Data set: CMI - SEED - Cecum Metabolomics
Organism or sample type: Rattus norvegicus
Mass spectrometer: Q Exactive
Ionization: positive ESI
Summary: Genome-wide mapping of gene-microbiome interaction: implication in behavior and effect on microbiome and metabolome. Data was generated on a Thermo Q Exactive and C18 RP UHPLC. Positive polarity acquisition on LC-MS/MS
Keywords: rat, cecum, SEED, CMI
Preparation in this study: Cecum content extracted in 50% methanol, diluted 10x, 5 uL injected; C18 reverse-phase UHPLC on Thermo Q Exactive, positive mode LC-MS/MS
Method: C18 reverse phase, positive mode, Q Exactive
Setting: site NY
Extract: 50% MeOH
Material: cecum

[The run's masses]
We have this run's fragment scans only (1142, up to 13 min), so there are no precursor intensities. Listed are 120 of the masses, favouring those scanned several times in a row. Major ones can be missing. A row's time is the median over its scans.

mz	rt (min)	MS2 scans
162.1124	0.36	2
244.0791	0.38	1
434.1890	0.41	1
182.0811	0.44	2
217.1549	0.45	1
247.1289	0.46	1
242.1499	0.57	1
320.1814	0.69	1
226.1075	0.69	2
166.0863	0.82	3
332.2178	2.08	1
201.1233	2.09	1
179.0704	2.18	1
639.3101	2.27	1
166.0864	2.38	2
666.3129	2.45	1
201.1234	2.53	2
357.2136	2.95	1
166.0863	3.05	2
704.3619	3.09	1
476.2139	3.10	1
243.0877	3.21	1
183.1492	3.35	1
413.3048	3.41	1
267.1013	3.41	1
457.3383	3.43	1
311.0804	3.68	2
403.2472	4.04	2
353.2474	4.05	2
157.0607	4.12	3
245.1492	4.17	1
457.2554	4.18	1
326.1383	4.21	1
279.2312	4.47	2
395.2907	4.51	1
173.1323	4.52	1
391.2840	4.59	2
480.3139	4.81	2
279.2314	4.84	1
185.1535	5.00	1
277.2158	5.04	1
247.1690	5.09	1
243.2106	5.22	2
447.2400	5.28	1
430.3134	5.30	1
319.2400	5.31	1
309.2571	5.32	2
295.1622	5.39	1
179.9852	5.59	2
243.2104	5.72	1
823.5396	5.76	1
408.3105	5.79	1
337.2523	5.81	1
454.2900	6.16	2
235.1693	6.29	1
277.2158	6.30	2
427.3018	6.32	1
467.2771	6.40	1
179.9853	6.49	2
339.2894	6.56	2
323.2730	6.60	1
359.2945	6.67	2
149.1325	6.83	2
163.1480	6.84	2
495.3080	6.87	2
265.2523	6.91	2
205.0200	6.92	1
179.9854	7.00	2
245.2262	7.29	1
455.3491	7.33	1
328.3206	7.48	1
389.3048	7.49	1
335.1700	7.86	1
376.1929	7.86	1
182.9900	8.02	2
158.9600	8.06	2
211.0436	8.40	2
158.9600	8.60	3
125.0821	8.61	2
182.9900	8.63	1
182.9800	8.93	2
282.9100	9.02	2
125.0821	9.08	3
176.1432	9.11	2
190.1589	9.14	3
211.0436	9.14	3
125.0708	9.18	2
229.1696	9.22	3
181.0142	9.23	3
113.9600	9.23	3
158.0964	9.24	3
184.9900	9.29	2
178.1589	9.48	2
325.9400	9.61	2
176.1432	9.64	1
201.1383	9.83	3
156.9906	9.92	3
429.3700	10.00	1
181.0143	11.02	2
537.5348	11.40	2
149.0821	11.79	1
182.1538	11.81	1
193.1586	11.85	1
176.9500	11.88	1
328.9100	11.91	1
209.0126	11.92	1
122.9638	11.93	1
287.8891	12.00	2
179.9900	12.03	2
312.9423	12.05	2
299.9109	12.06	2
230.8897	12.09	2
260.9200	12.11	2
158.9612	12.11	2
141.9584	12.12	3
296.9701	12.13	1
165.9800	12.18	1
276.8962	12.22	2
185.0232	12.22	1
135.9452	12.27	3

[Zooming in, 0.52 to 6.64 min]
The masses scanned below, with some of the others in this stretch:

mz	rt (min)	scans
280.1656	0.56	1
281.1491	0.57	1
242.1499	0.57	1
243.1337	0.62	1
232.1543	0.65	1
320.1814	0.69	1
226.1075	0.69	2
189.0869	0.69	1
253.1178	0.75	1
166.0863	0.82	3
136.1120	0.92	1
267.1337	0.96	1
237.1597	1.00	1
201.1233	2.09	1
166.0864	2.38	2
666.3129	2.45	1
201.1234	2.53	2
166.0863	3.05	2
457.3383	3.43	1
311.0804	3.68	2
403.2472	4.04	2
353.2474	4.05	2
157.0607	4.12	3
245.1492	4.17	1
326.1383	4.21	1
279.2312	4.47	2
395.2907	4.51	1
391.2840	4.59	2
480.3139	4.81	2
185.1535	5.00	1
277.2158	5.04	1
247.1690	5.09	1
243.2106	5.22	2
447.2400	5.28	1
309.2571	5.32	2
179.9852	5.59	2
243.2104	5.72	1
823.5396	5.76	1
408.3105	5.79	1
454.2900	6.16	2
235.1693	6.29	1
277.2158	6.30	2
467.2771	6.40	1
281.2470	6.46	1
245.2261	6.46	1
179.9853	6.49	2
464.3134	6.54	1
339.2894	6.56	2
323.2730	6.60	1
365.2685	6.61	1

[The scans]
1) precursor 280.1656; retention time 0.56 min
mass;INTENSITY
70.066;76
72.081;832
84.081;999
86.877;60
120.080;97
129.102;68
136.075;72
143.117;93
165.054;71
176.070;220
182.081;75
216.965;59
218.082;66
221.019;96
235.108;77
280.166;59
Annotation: The ion is C14H22N3O3+.
Peaks: 70.066: C4H8N+; 72.081: C4H10N+; 84.081: C5H10N+; 120.080: C8H10N+; 129.102: C6H13N2O+; 136.075: C8H10NO+; 143.117: C7H15N2O+; 165.054: C9H9O3+; 176.070: C10H10NO2+; 182.081: C9H12NO3+; 235.108: C12H15N2O3+; 280.166: C14H22N3O3+ precursor

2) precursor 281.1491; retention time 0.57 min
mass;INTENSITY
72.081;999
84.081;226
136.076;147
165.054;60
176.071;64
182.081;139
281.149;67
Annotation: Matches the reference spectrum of Val-Tyr. Formula C14H20N2O4, ion [M+H]+, structure CC(C)C(N)C(=O)NC(Cc1ccc(O)cc1)C(=O)O. A positional isomer or stereoisomer could give the same spectrum.
Peaks: 72.081: C4H10N+ valine immonium; 136.076: C8H10NO+ tyrosine immonium; 165.054: C9H9O3+ (piece *C(Cc1ccc(O)cc1)C(=O)O); 182.081: C9H12NO3+ (piece *NC(Cc1ccc(O)cc1)C(=O)O); 281.149: C14H21N2O4+ precursor

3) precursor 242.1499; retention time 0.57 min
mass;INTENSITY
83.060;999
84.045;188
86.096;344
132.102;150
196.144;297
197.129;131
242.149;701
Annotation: The ion is C11H20N3O3+. Class: Carboxylic acids and derivatives.
Candidates, with the chance of each: 8% Gln-Leu, CC(C)CC(NC(=O)C(N)CCC(N)=O)C(=O)O as [M+H-H2O]+; 6% CC(C)CC1NC(=O)C(CCC(N)=O)NC1=O as [M+H]+; 3% Gln-Ile, CCC(C)C(NC(=O)C(N)CCC(N)=O)C(=O)O as [M+H-H2O]+; 83% not listed
Peaks: 83.060: C4H7N2+; 84.045: C4H6NO+; 86.096: C5H12N+; 132.102: C6H14NO2+; 196.144: C10H18N3O+; 197.129: C10H17N2O2+; 242.149: C11H20N3O3+ precursor

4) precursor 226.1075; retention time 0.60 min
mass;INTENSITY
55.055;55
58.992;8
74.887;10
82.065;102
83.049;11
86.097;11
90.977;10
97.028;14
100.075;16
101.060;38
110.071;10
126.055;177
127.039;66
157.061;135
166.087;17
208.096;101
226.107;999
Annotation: The ion is C11H16NO4+.
Peaks: 55.055: C4H7+; 82.065: C5H8N+; 83.049: C5H7O+; 86.097: C5H12N+; 97.028: C5H5O2+; 100.075: C5H10NO+; 101.060: C5H9O2+; 126.055: C6H8NO2+; 127.039: C6H7O3+; 166.087: C9H12NO2+; 208.096: C11H14NO3+; 226.107: C11H16NO4+ precursor

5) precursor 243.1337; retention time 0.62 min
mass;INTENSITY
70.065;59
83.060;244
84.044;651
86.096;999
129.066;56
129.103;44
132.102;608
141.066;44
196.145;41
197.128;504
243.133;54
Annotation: The ion is C11H19N2O4+. Class: Carboxylic acids and derivatives.
Peaks: 70.065: C4H8N+; 83.060: C4H7N2+; 84.044: C4H6NO+; 86.096: C5H12N+; 129.066: C5H9N2O2+; 129.103: C6H13N2O+; 132.102: C6H14NO2+; 141.066: C6H9N2O2+; 197.128: C10H17N2O2+; 243.133: C11H19N2O4+ precursor

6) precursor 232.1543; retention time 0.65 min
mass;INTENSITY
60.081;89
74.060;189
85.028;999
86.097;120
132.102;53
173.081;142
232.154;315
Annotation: [M+H]+ of CAR 4:0, C11H21NO4 (rule-based lipid annotation).
Peaks: 60.081: C3H10N+; 74.060: C3H8NO+; 85.028: C4H5O2+; 86.097: C5H12N+; 132.102: C6H14NO2+; 173.081: C8H13O4+; 232.154: C11H22NO4+ precursor

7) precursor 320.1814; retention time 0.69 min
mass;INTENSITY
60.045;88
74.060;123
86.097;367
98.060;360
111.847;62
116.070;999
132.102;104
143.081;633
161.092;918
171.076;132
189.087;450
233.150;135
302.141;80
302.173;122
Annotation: Likely formula C13H25N3O6 ([M+H]+, ion C13H26N3O6+).
Candidates for C13H25N3O6 [M+H]+, with the chance of each: 11% Ser-Thr-Ile, CCC(C)C(NC(=O)C(NC(=O)C(N)CO)C(C)O)C(=O)O; 10% Ser-Thr-Leu, CC(C)CC(NC(=O)C(NC(=O)C(N)CO)C(C)O)C(=O)O; 79% not listed
Peaks: 60.045: C2H6NO+; 74.060: C3H8NO+; 86.097: C5H12N+; 98.060: C5H8NO+; 116.070: C5H10NO2+; 132.102: C6H14NO2+; 143.081: C6H11N2O2+; 161.092: C6H13N2O3+; 171.076: C7H11N2O3+; 189.087: C7H13N2O4+; 233.150: C10H21N2O4+

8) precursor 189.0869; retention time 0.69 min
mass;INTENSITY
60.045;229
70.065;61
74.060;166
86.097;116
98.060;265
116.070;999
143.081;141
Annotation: The ion is C7H13N2O4+.
Peaks: 60.045: C2H6NO+; 70.065: C4H8N+; 74.060: C3H8NO+; 86.097: C5H12N+; 98.060: C5H8NO+; 116.070: C5H10NO2+; 143.081: C6H11N2O2+

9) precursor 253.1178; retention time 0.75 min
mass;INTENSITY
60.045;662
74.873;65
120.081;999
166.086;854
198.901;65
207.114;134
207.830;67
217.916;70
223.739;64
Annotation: [M+H]+ of C12H16N2O4: Ser-phe, NC(CO)C(=O)NC(Cc1ccccc1)C(=O)O, or an isomer much like it. Class: Carboxylic acids and derivatives.
Peaks: 60.045: C2H6NO+; 120.081: C8H10N+; 166.086: C9H12NO2+; 207.114: C11H15N2O2+

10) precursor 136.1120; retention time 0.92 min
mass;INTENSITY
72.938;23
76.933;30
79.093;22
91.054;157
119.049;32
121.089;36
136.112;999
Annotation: The ion is C9H14N+.
Peaks: 91.054: C7H7+; 121.089: C8H11N+•; 136.112: C9H14N+ precursor

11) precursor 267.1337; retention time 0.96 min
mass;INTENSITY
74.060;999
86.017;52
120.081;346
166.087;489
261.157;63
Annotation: Likely formula C13H18N2O4 ([M+H]+, ion C13H19N2O4+). Class: Carboxylic acids and derivatives.
Candidates for C13H18N2O4 [M+H]+, with the chance of each: 10% H-Thr-Phe-OH, CC(O)C(N)C(=O)NC(Cc1ccccc1)C(=O)O; 90% not listed
Peaks: 74.060: C3H8NO+; 120.081: C8H10N+; 166.087: C9H12NO2+

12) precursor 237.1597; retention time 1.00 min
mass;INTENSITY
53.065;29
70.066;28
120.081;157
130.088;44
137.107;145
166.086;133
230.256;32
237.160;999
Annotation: The ion is C13H21N2O2+.
Peaks: 70.066: C4H8N+; 120.081: C8H10N+; 137.107: C8H13N2+; 166.086: C9H12NO2+; 237.160: C13H21N2O2+ precursor

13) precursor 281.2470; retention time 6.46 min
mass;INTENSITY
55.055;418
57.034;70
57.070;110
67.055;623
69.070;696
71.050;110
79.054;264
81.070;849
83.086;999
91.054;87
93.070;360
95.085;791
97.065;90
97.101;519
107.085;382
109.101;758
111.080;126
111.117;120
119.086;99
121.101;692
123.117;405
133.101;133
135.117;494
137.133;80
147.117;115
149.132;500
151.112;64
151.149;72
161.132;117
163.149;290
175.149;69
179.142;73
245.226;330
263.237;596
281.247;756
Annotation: The ion is C18H33O2+. Class: Fatty Acyls.
Peaks: 55.055: C4H7+; 57.034: C3H5O+; 57.070: C4H9+; 67.055: C5H7+; 69.070: C5H9+; 71.050: C4H7O+; 79.054: C6H7+; 81.070: C6H9+; 83.086: C6H11+; 91.054: C7H7+; 93.070: C7H9+; 95.085: C7H11+; 97.065: C6H9O+; 97.101: C7H13+; 107.085: C8H11+; 109.101: C8H13+; 111.080: C7H11O+; 111.117: C8H15+; 119.086: C9H11+; 121.101: C9H13+; 123.117: C9H15+; 133.101: C10H13+; 135.117: C10H15+; 137.133: C10H17+; 147.117: C11H15+; 149.132: C11H17+; 151.112: C10H15O+; 151.149: C11H19+; 163.149: C12H19+; 179.142: C12H19O+; 245.226: C18H29+; 263.237: C18H31O+; 281.247: C18H33O2+ precursor

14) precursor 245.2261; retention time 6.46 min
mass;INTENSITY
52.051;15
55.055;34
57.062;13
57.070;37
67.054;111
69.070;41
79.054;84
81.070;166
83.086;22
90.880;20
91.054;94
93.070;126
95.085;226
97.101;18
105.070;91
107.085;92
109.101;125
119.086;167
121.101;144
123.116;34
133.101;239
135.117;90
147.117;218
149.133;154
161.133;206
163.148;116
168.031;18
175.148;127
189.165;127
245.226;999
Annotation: The ion is C18H29+.
Peaks: 55.055: C4H7+; 57.070: C4H9+; 67.054: C5H7+; 69.070: C5H9+; 79.054: C6H7+; 81.070: C6H9+; 83.086: C6H11+; 91.054: C7H7+; 93.070: C7H9+; 95.085: C7H11+; 97.101: C7H13+; 105.070: C8H9+; 107.085: C8H11+; 109.101: C8H13+; 119.086: C9H11+; 121.101: C9H13+; 123.116: C9H15+; 133.101: C10H13+; 135.117: C10H15+; 147.117: C11H15+; 149.133: C11H17+; 161.133: C12H17+; 163.148: C12H19+; 175.148: C13H19+; 189.165: C14H21+; 245.226: C18H29+ precursor

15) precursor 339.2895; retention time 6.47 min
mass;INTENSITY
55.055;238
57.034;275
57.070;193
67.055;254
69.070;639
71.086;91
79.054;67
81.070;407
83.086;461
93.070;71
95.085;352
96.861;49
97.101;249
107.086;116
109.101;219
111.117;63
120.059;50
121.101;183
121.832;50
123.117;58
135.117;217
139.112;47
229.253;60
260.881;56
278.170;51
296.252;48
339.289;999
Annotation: Likely formula C21H40O4 ([M+H-H2O]+, ion C21H39O3+). Class: Glycerolipids.
Peaks: 55.055: C4H7+; 57.034: C3H5O+; 57.070: C4H9+; 67.055: C5H7+; 69.070: C5H9+; 71.086: C5H11+; 79.054: C6H7+; 81.070: C6H9+; 83.086: C6H11+; 93.070: C7H9+; 95.085: C7H11+; 97.101: C7H13+; 107.086: C8H11+; 109.101: C8H13+; 111.117: C8H15+; 121.101: C9H13+; 123.117: C9H15+; 135.117: C10H15+; 139.112: C9H15O+; 229.253: C15H33O+; 339.289: C21H39O3+ precursor

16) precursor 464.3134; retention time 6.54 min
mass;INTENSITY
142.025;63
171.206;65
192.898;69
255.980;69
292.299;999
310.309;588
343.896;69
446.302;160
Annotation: [M+H]+ of LPE O-18:2, C23H46NO6P.
Peaks: 292.299: C20H38N+; 310.309: C20H40NO+; 446.302: C23H45NO5P+

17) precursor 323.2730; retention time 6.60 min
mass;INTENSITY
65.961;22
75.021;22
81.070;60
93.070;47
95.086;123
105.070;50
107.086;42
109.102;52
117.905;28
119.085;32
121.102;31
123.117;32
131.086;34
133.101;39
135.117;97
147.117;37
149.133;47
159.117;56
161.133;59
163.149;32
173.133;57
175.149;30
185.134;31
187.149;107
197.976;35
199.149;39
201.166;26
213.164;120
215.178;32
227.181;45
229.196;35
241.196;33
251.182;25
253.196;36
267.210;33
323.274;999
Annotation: The ion is C24H35+.
Peaks: 81.070: C6H9+; 93.070: C7H9+; 95.086: C7H11+; 105.070: C8H9+; 107.086: C8H11+; 109.102: C8H13+; 119.085: C9H11+; 121.102: C9H13+; 123.117: C9H15+; 131.086: C10H11+; 133.101: C10H13+; 135.117: C10H15+; 147.117: C11H15+; 149.133: C11H17+; 159.117: C12H15+; 161.133: C12H17+; 163.149: C12H19+; 173.133: C13H17+; 175.149: C13H19+; 187.149: C14H19+; 213.164: C16H21+; 229.196: C17H25+; 267.210: C20H27+; 323.274: C24H35+ precursor

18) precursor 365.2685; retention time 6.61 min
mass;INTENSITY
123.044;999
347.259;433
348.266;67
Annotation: Likely formula C22H36O4 ([M+H]+, ion C22H37O4+).
Peaks: 123.044: C7H7O2+; 347.259: C22H35O3+

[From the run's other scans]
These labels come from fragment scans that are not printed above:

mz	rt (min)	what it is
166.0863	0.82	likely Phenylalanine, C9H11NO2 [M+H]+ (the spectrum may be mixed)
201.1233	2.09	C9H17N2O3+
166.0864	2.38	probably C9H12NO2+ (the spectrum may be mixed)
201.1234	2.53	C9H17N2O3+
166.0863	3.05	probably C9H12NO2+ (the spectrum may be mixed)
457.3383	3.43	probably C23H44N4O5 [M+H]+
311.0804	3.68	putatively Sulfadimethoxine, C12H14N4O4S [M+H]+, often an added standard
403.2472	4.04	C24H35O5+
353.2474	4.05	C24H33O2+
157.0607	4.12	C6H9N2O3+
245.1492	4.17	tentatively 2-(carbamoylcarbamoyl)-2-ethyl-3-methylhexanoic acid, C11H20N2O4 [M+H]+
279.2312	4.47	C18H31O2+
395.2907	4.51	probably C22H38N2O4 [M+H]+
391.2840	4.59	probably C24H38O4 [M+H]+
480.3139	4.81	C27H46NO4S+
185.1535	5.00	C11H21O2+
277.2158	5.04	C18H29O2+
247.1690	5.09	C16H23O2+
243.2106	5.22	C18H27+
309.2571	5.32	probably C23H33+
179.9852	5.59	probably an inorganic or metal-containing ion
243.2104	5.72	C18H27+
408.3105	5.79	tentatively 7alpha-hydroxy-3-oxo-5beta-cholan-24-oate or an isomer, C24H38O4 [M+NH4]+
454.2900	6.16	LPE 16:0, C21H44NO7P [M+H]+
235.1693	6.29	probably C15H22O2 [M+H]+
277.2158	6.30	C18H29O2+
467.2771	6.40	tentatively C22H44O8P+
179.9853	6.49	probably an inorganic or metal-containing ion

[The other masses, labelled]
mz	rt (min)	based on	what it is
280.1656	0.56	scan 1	C14H22N3O3+
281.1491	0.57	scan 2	putatively Val-Tyr, C14H20N2O4 [M+H]+
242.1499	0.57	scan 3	C11H20N3O3+
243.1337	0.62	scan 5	C11H19N2O4+
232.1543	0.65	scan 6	CAR 4:0, C11H21NO4 [M+H]+
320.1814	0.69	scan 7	probably C13H25N3O6 [M+H]+
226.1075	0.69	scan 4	C11H16NO4+
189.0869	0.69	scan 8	C7H13N2O4+
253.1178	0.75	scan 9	Ser-phe or an isomer, C12H16N2O4 [M+H]+
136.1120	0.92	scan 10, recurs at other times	C9H14N+ (perhaps background, or a peak's tail)
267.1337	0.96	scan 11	probably C13H18N2O4 [M+H]+
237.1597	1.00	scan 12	C13H21N2O2+
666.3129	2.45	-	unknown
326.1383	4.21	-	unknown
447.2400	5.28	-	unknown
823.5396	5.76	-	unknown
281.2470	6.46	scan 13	C18H33O2+
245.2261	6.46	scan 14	C18H29+
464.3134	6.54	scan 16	LPE O-18:2, C23H46NO6P [M+H]+
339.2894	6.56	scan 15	probably C21H40O4 [M+H-H2O]+
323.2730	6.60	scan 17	C24H35+
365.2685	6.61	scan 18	probably C22H36O4 [M+H]+